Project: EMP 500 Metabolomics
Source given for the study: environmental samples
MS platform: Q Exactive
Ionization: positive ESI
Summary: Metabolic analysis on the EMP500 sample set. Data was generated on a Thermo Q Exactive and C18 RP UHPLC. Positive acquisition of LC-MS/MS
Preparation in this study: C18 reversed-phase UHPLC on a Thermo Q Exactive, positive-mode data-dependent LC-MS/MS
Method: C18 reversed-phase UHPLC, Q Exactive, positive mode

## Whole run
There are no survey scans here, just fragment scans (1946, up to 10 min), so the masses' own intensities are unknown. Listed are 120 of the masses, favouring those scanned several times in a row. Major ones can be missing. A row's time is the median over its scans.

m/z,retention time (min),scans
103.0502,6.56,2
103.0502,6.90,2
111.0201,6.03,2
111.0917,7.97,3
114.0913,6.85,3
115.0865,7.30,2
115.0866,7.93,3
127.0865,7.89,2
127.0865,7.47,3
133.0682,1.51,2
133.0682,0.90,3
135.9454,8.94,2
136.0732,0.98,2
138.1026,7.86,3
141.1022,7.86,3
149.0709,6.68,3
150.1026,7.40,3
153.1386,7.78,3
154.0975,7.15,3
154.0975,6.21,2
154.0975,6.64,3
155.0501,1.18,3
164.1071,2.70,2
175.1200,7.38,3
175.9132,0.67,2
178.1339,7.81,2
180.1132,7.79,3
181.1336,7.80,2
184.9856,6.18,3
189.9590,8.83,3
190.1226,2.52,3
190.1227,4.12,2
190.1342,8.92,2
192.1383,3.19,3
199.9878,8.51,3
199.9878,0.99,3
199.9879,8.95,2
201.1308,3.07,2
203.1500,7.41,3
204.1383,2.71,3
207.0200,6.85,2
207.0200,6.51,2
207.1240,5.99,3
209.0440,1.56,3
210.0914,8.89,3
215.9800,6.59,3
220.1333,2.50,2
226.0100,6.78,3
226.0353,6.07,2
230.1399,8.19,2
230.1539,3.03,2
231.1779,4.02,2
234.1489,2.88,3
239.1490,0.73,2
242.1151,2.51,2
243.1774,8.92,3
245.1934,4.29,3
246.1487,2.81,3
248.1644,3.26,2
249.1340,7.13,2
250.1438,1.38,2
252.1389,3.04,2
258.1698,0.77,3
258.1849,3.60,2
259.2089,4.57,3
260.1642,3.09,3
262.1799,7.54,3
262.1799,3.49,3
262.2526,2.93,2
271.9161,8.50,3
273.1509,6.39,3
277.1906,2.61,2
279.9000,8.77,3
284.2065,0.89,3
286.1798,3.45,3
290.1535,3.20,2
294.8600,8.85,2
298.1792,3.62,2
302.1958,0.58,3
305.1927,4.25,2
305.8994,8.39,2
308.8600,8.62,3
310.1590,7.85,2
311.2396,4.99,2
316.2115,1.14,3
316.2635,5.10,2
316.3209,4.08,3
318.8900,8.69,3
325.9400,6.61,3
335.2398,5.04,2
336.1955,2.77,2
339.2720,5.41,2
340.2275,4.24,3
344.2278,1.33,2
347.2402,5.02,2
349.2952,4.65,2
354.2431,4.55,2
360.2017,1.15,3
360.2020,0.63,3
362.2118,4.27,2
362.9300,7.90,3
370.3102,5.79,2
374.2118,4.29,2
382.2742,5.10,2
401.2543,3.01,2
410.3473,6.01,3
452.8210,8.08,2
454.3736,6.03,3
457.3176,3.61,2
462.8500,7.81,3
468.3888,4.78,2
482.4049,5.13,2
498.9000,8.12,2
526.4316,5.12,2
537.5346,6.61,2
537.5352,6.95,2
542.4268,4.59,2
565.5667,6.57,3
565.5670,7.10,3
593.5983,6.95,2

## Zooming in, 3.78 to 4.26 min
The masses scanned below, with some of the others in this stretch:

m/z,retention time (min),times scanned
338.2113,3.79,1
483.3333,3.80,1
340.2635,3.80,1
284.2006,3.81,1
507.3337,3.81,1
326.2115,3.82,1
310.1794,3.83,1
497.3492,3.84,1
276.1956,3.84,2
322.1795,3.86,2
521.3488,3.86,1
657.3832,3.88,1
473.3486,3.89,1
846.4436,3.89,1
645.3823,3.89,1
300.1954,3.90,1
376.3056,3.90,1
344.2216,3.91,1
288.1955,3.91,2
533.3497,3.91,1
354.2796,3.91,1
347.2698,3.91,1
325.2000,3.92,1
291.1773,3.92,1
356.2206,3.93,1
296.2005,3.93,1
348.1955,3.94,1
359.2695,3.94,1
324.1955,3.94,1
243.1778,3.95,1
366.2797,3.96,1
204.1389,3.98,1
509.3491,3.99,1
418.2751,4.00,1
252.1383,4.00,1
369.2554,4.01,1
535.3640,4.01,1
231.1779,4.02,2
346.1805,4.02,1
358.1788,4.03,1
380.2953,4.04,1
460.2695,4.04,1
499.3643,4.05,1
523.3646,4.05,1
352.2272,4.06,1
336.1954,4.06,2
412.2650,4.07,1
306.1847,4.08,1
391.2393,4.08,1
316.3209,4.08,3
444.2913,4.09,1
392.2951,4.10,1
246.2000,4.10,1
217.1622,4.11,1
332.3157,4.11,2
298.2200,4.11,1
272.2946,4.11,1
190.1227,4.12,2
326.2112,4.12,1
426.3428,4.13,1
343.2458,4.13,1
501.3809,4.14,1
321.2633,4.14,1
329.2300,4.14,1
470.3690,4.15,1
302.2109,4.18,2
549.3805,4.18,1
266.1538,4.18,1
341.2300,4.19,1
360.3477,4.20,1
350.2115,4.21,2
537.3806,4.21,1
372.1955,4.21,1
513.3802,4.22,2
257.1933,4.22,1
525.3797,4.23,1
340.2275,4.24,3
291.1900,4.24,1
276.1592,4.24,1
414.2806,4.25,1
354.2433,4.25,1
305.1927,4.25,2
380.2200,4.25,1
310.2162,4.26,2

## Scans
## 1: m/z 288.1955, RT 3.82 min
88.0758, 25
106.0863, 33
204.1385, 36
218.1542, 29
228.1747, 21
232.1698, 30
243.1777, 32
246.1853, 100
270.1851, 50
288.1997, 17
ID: Tentative composition C18H26NO2+. This ion alone may not settle the call.
Fragment ions: m/z 88.0758 C4H10NO+; m/z 106.0863 C4H12NO2+; m/z 204.1385 C13H18NO+ (loss of C5H8O); m/z 218.1542 C14H20NO+ (loss of C4H6O); m/z 228.1747 C16H22N+ (loss of C2H4O2); m/z 232.1698 C15H22NO+ (loss of C3H4O); m/z 246.1853 C16H24NO+ (loss of C2H2O); m/z 270.1851 C18H24NO+ (loss of H2O)

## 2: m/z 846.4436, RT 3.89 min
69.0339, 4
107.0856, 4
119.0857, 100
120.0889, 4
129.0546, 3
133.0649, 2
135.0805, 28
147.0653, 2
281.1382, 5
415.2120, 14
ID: Tentative composition C48H64NO12+. This ion alone may not settle the call.
Fragment ions: m/z 107.0856 C8H11+; m/z 119.0857 C9H11+; m/z 135.0805 C9H11O+; m/z 281.1382 C15H21O5+; m/z 415.2120 C24H31O6+

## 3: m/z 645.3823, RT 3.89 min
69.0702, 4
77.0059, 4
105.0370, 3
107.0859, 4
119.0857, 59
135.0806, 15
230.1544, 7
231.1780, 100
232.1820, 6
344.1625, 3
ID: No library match. Formula: undetermined. Fragments with one fitting formula: 135.0806 C9H11O+, 119.0857 C9H11+.

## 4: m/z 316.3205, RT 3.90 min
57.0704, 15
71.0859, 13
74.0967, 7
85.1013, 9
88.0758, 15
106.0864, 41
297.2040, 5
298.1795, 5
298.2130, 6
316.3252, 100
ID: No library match. Tentative formulas, best first: C19H42NO2+, score 0.54. If C19H42NO2+: assigned ions: 106.0864 C4H12NO2+, 88.0758 C4H10NO+, 85.1013 C6H13+, 74.0967 C4H12N+, 71.0859 C5H11+, 57.0704 C4H9+.

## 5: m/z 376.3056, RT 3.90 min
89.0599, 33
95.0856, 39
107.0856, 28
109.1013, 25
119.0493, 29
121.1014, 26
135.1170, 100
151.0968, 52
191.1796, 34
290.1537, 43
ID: C20H42NO5+; most likely C20H38O5 as [M+NH4]+. No structure assigned.
Fragment ions: m/z 95.0856 C7H11+; m/z 107.0856 C8H11+; m/z 109.1013 C8H13+; m/z 119.0493 C8H7O+; m/z 121.1014 C9H13+; m/z 135.1170 C10H15+; m/z 151.0968 C6H15O4+; m/z 191.1796 C14H23+

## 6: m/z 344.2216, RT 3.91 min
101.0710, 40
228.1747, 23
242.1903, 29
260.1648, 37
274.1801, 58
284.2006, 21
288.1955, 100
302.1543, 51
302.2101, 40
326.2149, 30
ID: C21H30NO3+; most likely C21H29NO3 as [M+H]+. No structure assigned.
Fragment ions: m/z 228.1747 C16H22N+; m/z 242.1903 C17H24N+; m/z 260.1648 C16H22NO2+ (loss of C5H8O); m/z 274.1801 C17H24NO2+ (loss of C4H6O); m/z 284.2006 C19H26NO+ (loss of C2H4O2); m/z 288.1955 C18H26NO2+ (loss of C3H4O); m/z 302.2101 C19H28NO2+ (loss of C2H2O)

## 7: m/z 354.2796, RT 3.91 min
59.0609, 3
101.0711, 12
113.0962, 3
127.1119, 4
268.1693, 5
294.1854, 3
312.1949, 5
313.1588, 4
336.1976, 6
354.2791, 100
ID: Tentative composition C24H36NO+. A better scan would help confirm this.

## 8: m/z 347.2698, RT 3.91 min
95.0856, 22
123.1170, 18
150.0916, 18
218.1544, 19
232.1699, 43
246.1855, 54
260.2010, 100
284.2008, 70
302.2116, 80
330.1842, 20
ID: Tentative composition C21H35N2O2+.
Fragment ions: m/z 95.0856 C7H11+; m/z 123.1170 C9H15+; m/z 150.0916 C9H12NO+; m/z 218.1544 C14H20NO+; m/z 232.1699 C15H22NO+; m/z 246.1855 C16H24NO+; m/z 260.2010 C17H26NO+ (loss of C4H9NO); m/z 284.2008 C19H26NO+; m/z 302.2116 C19H28NO2+ (loss of C2H7N)

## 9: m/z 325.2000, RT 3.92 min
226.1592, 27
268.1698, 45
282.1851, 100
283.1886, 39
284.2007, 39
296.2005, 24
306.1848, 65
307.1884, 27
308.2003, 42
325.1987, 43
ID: Tentative composition C18H29O5+. A better scan would help confirm this.

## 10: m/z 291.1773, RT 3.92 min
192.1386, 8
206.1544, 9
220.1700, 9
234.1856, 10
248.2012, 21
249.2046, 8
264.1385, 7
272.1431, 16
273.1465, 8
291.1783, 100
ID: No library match. Formula: undetermined.

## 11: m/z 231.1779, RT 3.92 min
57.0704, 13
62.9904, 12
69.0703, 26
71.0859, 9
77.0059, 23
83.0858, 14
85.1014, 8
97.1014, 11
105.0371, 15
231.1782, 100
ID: C13H27OS+; most likely C13H26OS as [M+H]+. No structure assigned.
Chance of each structure for C13H26OS [M+H]+: 0.11 1-sulfinyltridecane, CCCCCCCCCCCCC=S=O; 0.89 not listed
Fragment ions: m/z 57.0704 C4H9+; m/z 62.9904 CH3OS+; m/z 69.0703 C5H9+; m/z 71.0859 C5H11+; m/z 77.0059 C2H5OS+; m/z 83.0858 C6H11+; m/z 85.1014 C6H13+; m/z 97.1014 C7H13+; m/z 105.0371 C4H9OS+; m/z 231.1782 precursor

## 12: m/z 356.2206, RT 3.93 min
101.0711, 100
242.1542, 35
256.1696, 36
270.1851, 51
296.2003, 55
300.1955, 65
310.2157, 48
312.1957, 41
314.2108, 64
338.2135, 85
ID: Tentative composition C22H30NO3+. This spectrum alone may not be enough to confirm it.
Fragment ions: m/z 242.1542 C16H20NO+; m/z 256.1696 C17H22NO+; m/z 270.1851 C18H24NO+ (loss of C4H6O2); m/z 296.2003 C20H26NO+ (loss of C2H4O2); m/z 300.1955 C19H26NO2+ (loss of C3H4O); m/z 310.2157 C21H28NO+ (loss of CH2O2); m/z 312.1957 C20H26NO2+ (loss of C2H4O); m/z 314.2108 C20H28NO2+ (loss of C2H2O); m/z 338.2135 C22H28NO2+ (loss of H2O)

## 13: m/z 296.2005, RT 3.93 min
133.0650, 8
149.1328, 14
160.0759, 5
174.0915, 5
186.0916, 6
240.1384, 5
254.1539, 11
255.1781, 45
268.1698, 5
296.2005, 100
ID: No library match. Formula: undetermined. Neutral losses: C2H4 to 268.1698, C3H6 to 254.1539, C4H8 to 240.1384. Fragments with one fitting formula: 149.1328 C11H17+.

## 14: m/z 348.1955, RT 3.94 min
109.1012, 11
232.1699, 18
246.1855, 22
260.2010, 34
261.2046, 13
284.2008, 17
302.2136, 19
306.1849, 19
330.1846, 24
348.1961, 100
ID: Tentative composition C23H26NO2+.
Fragment ions: m/z 109.1012 C8H13+; m/z 232.1699 C15H22NO+; m/z 306.1849 C21H24NO+ (loss of C2H2O); m/z 330.1846 C23H24NO+ (loss of H2O); m/z 348.1961 precursor

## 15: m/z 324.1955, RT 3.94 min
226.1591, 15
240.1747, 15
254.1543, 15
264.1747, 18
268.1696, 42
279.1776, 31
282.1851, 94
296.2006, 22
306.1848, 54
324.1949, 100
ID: Tentative composition C21H26NO2+.
Fragment ions: m/z 226.1591 C16H20N+ (loss of C5H6O2); m/z 240.1747 C17H22N+ (loss of C4H4O2); m/z 254.1543 C17H20NO+ (loss of C4H6O); m/z 264.1747 C19H22N+ (loss of C2H4O2); m/z 268.1696 C18H22NO+ (loss of C3H4O); m/z 282.1851 C19H24NO+ (loss of C2H2O); m/z 296.2006 C20H26NO+ (loss of CO); m/z 306.1848 C21H24NO+ (loss of H2O); m/z 324.1949 precursor

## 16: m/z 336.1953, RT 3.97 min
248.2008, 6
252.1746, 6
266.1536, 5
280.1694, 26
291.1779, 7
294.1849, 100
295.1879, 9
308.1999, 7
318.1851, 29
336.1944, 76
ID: Tentative composition C22H26NO2+.
Fragment ions: m/z 252.1746 C18H22N+ (loss of C4H4O2); m/z 266.1536 C18H20NO+ (loss of C4H6O); m/z 280.1694 C19H22NO+ (loss of C3H4O); m/z 294.1849 C20H24NO+ (loss of C2H2O); m/z 308.1999 C21H26NO+ (loss of CO); m/z 318.1851 C22H24NO+ (loss of H2O); m/z 336.1944 precursor

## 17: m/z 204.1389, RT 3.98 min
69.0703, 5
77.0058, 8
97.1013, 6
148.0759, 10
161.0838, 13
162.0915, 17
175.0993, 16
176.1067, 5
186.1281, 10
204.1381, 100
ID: Composition C13H18NO+; not identified further.
Fragment ions: m/z 69.0703 C5H9+; m/z 97.1013 C7H13+; m/z 148.0759 C9H10NO+ (loss of C4H8); m/z 161.0838 C10H11NO+•; m/z 162.0915 C10H12NO+ (loss of C3H6); m/z 175.0993 C11H13NO+•; m/z 176.1067 C11H14NO+ (loss of C2H4); m/z 186.1281 C13H16N+ (loss of H2O); m/z 204.1381 precursor

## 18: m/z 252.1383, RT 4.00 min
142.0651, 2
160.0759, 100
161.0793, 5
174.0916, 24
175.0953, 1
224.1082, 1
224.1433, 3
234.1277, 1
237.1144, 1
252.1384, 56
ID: Composition C17H18NO+; not identified further.
Fragment ions: m/z 160.0759 C10H10NO+ (loss of C7H8); m/z 174.0916 C11H12NO+ (loss of C6H6); m/z 252.1384 precursor

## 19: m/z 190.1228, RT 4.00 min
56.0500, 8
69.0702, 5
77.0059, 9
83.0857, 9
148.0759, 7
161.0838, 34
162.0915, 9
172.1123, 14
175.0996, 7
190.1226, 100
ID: Composition C12H16NO+; not identified further.
Fragment ions: m/z 56.0500 C3H6N+; m/z 69.0702 C5H9+; m/z 83.0857 C6H11+; m/z 148.0759 C9H10NO+ (loss of C3H6); m/z 161.0838 C10H11NO+•; m/z 162.0915 C10H12NO+ (loss of C2H4); m/z 172.1123 C12H14N+ (loss of H2O); m/z 175.0996 C11H13NO+•; m/z 190.1226 precursor

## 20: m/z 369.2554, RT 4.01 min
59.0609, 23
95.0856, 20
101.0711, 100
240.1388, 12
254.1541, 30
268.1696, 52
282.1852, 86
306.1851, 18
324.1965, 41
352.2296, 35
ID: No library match. Tentative formulas, best first: C23H33N2O2+, score 0.51. If C23H33N2O2+: assigned ions: 324.1965 C21H26NO2+, 306.1851 C21H24NO+, 282.1852 C19H24NO+, 268.1696 C18H22NO+, 254.1541 C17H20NO+, 240.1388 C16H18NO+, 101.0711 C4H9N2O+, 95.0856 C7H11+, 59.0609 C2H7N2+. Neutral losses: NH3 to 352.2296, C2H7N to 324.1965.

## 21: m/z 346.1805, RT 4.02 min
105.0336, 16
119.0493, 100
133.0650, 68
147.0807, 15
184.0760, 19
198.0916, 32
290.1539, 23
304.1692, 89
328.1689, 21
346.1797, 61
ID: Composition C23H24NO2+; not identified further.
Fragment ions: m/z 105.0336 C7H5O+; m/z 119.0493 C8H7O+; m/z 133.0650 C9H9O+; m/z 147.0807 C10H11O+; m/z 184.0760 C12H10NO+; m/z 198.0916 C13H12NO+; m/z 290.1539 C20H20NO+ (loss of C3H4O); m/z 304.1692 C21H22NO+ (loss of C2H2O); m/z 328.1689 C23H22NO+ (loss of H2O); m/z 346.1797 precursor

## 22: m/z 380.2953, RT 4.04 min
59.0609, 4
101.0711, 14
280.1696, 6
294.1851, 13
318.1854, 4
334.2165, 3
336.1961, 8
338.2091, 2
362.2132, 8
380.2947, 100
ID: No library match. Formula: undetermined. Fragments with one fitting formula: 101.0711 C4H9N2O+, 59.0609 C2H7N2+.

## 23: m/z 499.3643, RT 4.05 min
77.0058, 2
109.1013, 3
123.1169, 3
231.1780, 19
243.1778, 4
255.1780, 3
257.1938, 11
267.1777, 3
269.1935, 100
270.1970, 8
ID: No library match. Tentative formulas, best first: C29H55O2S2+, score 0.12.

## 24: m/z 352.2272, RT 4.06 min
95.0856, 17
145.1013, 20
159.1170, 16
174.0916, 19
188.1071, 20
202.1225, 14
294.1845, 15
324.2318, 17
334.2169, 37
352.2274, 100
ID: Composition C23H30NO2+; not identified further.
Fragment ions: m/z 95.0856 C7H11+; m/z 145.1013 C11H13+; m/z 159.1170 C12H15+; m/z 174.0916 C11H12NO+; m/z 188.1071 C12H14NO+; m/z 202.1225 C13H16NO+; m/z 294.1845 C20H24NO+ (loss of C3H6O); m/z 324.2318 C22H30NO+ (loss of CO); m/z 334.2169 C23H28NO+ (loss of H2O); m/z 352.2274 precursor

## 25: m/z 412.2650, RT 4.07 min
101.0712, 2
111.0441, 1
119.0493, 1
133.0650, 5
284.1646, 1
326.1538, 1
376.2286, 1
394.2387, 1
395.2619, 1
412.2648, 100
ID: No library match. Formula: undetermined. Fragments with one fitting formula: 101.0712 C4H9N2O+.

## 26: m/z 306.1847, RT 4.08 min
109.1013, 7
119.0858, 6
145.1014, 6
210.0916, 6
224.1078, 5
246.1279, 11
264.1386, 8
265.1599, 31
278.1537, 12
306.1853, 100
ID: Tentative composition C21H24NO+. This ion alone may not settle the call.
Fragment ions: m/z 109.1013 C8H13+; m/z 119.0858 C9H11+; m/z 145.1014 C11H13+; m/z 210.0916 C14H12NO+ (loss of C7H12); m/z 224.1078 C15H14NO+ (loss of C6H10); m/z 246.1279 C18H16N+ (loss of C3H8O); m/z 264.1386 C18H18NO+ (loss of C3H6); m/z 265.1599 C19H21O+ (loss of C2H3N); m/z 278.1537 C19H20NO+ (loss of C2H4); m/z 306.1853 precursor

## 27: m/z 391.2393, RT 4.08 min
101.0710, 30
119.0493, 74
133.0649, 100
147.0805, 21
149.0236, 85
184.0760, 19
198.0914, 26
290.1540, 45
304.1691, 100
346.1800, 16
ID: Tentative composition C25H31N2O2+. This ion alone may not settle the call.
Fragment ions: m/z 101.0710 C4H9N2O+; m/z 119.0493 C8H7O+; m/z 133.0649 C9H9O+; m/z 147.0805 C10H11O+; m/z 184.0760 C12H10NO+; m/z 198.0914 C13H12NO+; m/z 290.1540 C20H20NO+; m/z 304.1691 C21H22NO+ (loss of C4H9NO); m/z 346.1800 C23H24NO2+ (loss of C2H7N)

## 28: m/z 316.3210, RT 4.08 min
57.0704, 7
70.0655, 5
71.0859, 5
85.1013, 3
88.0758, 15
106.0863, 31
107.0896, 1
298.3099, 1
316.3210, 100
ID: Composition C19H42NO2+; not identified further.
Fragment ions: m/z 57.0704 C4H9+; m/z 71.0859 C5H11+; m/z 85.1013 C6H13+; m/z 316.3210 precursor

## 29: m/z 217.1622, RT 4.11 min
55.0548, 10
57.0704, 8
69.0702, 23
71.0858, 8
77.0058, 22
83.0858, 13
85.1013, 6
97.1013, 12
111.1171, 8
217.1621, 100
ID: C12H25OS+; most likely C12H24OS as [M+H]+. No structure assigned.
Chance of each structure for C12H24OS [M+H]+: 0.10 CCCCCCCCCCCC=S=O (in silico); 0.90 not listed
Fragment ions: m/z 55.0548 C4H7+; m/z 57.0704 C4H9+; m/z 69.0702 C5H9+; m/z 71.0858 C5H11+; m/z 77.0058 C2H5OS+; m/z 83.0858 C6H11+; m/z 85.1013 C6H13+; m/z 97.1013 C7H13+; m/z 111.1171 C8H15+; m/z 217.1621 precursor

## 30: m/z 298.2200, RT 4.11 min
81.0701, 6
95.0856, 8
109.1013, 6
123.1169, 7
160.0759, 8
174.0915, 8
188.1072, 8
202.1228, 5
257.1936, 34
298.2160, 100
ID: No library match. Tentative formulas, best first: C17H32NOS+, score 0.73. The first would be C17H31NOS as [M+H]+. If C17H32NOS+: fragment formulas: 257.1936 C15H29OS+, 123.1169 C9H15+, 109.1013 C8H13+, 95.0856 C7H11+, 81.0701 C6H9+.

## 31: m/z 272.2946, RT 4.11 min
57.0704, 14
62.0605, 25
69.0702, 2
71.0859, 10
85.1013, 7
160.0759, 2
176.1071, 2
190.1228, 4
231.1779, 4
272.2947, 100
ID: C17H38NO+; most likely C17H37NO as [M+H]+. No structure assigned.
Chance of each structure for C17H37NO [M+H]+: 0.12 CCCCCCCCCCCCCC(C)NCCO (in silico); 0.10 2-pentadecoxyethanamine, CCCCCCCCCCCCCCCOCCN; 0.78 not listed
Fragment ions: m/z 57.0704 C4H9+; m/z 62.0605 C2H8NO+; m/z 69.0702 C5H9+; m/z 71.0859 C5H11+; m/z 85.1013 C6H13+; m/z 272.2947 precursor

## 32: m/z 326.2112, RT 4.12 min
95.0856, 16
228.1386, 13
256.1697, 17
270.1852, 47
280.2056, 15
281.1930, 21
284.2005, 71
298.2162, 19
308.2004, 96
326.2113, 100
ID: Composition C21H28NO2+; not identified further.
Fragment ions: m/z 95.0856 C7H11+; m/z 228.1386 C15H18NO+ (loss of C6H10O); m/z 256.1697 C17H22NO+ (loss of C4H6O); m/z 270.1852 C18H24NO+ (loss of C3H4O); m/z 280.2056 C20H26N+ (loss of CH2O2); m/z 284.2005 C19H26NO+ (loss of C2H2O); m/z 298.2162 C20H28NO+ (loss of CO); m/z 308.2004 C21H26NO+ (loss of H2O); m/z 326.2113 precursor

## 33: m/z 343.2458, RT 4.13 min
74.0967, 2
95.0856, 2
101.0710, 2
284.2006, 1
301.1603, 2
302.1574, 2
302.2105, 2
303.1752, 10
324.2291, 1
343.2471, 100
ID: Tentative composition C19H35O5+. A better scan would help confirm this.

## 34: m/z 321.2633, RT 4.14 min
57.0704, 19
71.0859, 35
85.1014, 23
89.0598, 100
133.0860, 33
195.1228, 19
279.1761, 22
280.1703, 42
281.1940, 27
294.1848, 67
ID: C17H37O5+; most likely C17H36O5 as [M+H]+. No structure assigned.
Chance of each structure for C17H36O5 [M+H]+: 0.10 2-[2-[2-(2-nonoxyethoxy)ethoxy]ethoxy]ethanol, CCCCCCCCCOCCOCCOCCOCCO; 0.90 not listed
Fragment ions: m/z 57.0704 C4H9+; m/z 71.0859 C5H11+; m/z 85.1014 C6H13+; m/z 195.1228 C8H19O5+

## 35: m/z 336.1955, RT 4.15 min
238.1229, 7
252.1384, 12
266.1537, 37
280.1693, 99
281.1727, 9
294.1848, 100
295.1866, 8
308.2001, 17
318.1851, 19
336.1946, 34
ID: Tentative composition C22H26NO2+.
Fragment ions: m/z 238.1229 C16H16NO+ (loss of C6H10O); m/z 252.1384 C17H18NO+ (loss of C5H8O); m/z 266.1537 C18H20NO+ (loss of C4H6O); m/z 280.1693 C19H22NO+ (loss of C3H4O); m/z 294.1848 C20H24NO+ (loss of C2H2O); m/z 308.2001 C21H26NO+ (loss of CO); m/z 318.1851 C22H24NO+ (loss of H2O); m/z 336.1946 precursor

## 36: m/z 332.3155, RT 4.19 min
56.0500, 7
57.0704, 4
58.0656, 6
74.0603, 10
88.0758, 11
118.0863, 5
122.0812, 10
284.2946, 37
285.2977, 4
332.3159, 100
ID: Composition C19H42NO3+; not identified further.
Fragment ions: m/z 56.0500 C3H6N+; m/z 57.0704 C4H9+; m/z 58.0656 C3H8N+; m/z 74.0603 C3H8NO+; m/z 88.0758 C4H10NO+; m/z 118.0863 C5H12NO2+; m/z 122.0812 C4H12NO3+; m/z 284.2946 C18H38NO+ (loss of CH4O2); m/z 332.3159 precursor

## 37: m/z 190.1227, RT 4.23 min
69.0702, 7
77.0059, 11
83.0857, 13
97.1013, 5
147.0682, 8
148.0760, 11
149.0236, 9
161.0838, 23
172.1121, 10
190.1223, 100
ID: Composition C12H16NO+; not identified further.
Fragment ions: m/z 69.0702 C5H9+; m/z 83.0857 C6H11+; m/z 97.1013 C7H13+ (loss of C5H3NO); m/z 147.0682 C9H9NO+•; m/z 148.0760 C9H10NO+ (loss of C3H6); m/z 161.0838 C10H11NO+•; m/z 172.1121 C12H14N+ (loss of H2O); m/z 190.1223 precursor

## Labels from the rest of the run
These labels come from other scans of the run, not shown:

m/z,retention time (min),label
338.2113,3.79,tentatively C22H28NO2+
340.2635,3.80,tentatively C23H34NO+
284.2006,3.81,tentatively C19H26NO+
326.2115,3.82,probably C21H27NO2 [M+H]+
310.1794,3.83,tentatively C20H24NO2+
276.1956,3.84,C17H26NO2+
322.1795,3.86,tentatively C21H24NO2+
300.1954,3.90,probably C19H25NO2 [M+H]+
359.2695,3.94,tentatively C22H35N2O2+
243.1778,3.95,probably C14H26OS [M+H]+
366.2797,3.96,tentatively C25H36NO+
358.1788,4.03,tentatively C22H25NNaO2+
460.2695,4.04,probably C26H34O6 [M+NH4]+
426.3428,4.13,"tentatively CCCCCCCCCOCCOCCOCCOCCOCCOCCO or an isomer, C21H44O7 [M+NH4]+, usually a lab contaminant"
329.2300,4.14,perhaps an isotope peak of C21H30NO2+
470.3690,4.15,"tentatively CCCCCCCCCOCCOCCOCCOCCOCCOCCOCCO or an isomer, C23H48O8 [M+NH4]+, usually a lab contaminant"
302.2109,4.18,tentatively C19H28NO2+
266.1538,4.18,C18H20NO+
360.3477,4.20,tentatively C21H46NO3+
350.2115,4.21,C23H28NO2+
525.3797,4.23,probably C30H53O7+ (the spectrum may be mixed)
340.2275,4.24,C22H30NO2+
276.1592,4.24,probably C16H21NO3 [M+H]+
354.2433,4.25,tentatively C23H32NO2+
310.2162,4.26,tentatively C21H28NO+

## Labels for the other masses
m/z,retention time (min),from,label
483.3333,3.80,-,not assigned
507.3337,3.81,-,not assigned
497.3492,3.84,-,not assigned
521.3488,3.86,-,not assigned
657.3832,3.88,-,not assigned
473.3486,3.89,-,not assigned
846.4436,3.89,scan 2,tentatively C48H64NO12+
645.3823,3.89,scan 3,not assigned
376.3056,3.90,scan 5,probably C20H38O5 [M+NH4]+
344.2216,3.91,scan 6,probably C21H29NO3 [M+H]+
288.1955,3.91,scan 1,tentatively C18H26NO2+
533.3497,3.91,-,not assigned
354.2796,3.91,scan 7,tentatively C24H36NO+
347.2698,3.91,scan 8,tentatively C21H35N2O2+
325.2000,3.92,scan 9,tentatively C18H29O5+
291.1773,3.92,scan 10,not assigned
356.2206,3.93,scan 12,tentatively C22H30NO3+
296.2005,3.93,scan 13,not assigned
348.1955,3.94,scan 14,tentatively C23H26NO2+
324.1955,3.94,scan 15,tentatively C21H26NO2+
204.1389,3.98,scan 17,C13H18NO+
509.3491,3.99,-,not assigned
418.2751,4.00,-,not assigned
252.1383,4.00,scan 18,C17H18NO+
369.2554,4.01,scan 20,not assigned
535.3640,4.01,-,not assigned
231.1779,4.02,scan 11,probably C13H26OS [M+H]+
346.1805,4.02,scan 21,C23H24NO2+
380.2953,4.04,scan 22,not assigned
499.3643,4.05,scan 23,not assigned
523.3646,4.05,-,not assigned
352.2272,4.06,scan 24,C23H30NO2+
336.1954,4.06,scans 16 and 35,tentatively C22H26NO2+
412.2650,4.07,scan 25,not assigned
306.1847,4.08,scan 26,tentatively C21H24NO+
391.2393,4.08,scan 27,tentatively C25H31N2O2+
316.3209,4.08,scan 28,C19H42NO2+
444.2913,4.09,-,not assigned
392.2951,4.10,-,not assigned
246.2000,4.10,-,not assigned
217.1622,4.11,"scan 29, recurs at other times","probably C12H24OS [M+H]+ (perhaps background, or a peak's tail)"
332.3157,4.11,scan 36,C19H42NO3+
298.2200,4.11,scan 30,not assigned
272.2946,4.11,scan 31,probably C17H37NO [M+H]+
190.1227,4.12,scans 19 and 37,C12H16NO+
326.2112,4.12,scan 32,C21H28NO2+
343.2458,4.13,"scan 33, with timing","tentatively C19H35O5+, though it may just be [M+Na]+ of the molecule that gives 321.2633 (C17H36O5)"
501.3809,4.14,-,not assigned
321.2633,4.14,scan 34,probably C17H36O5 [M+H]+
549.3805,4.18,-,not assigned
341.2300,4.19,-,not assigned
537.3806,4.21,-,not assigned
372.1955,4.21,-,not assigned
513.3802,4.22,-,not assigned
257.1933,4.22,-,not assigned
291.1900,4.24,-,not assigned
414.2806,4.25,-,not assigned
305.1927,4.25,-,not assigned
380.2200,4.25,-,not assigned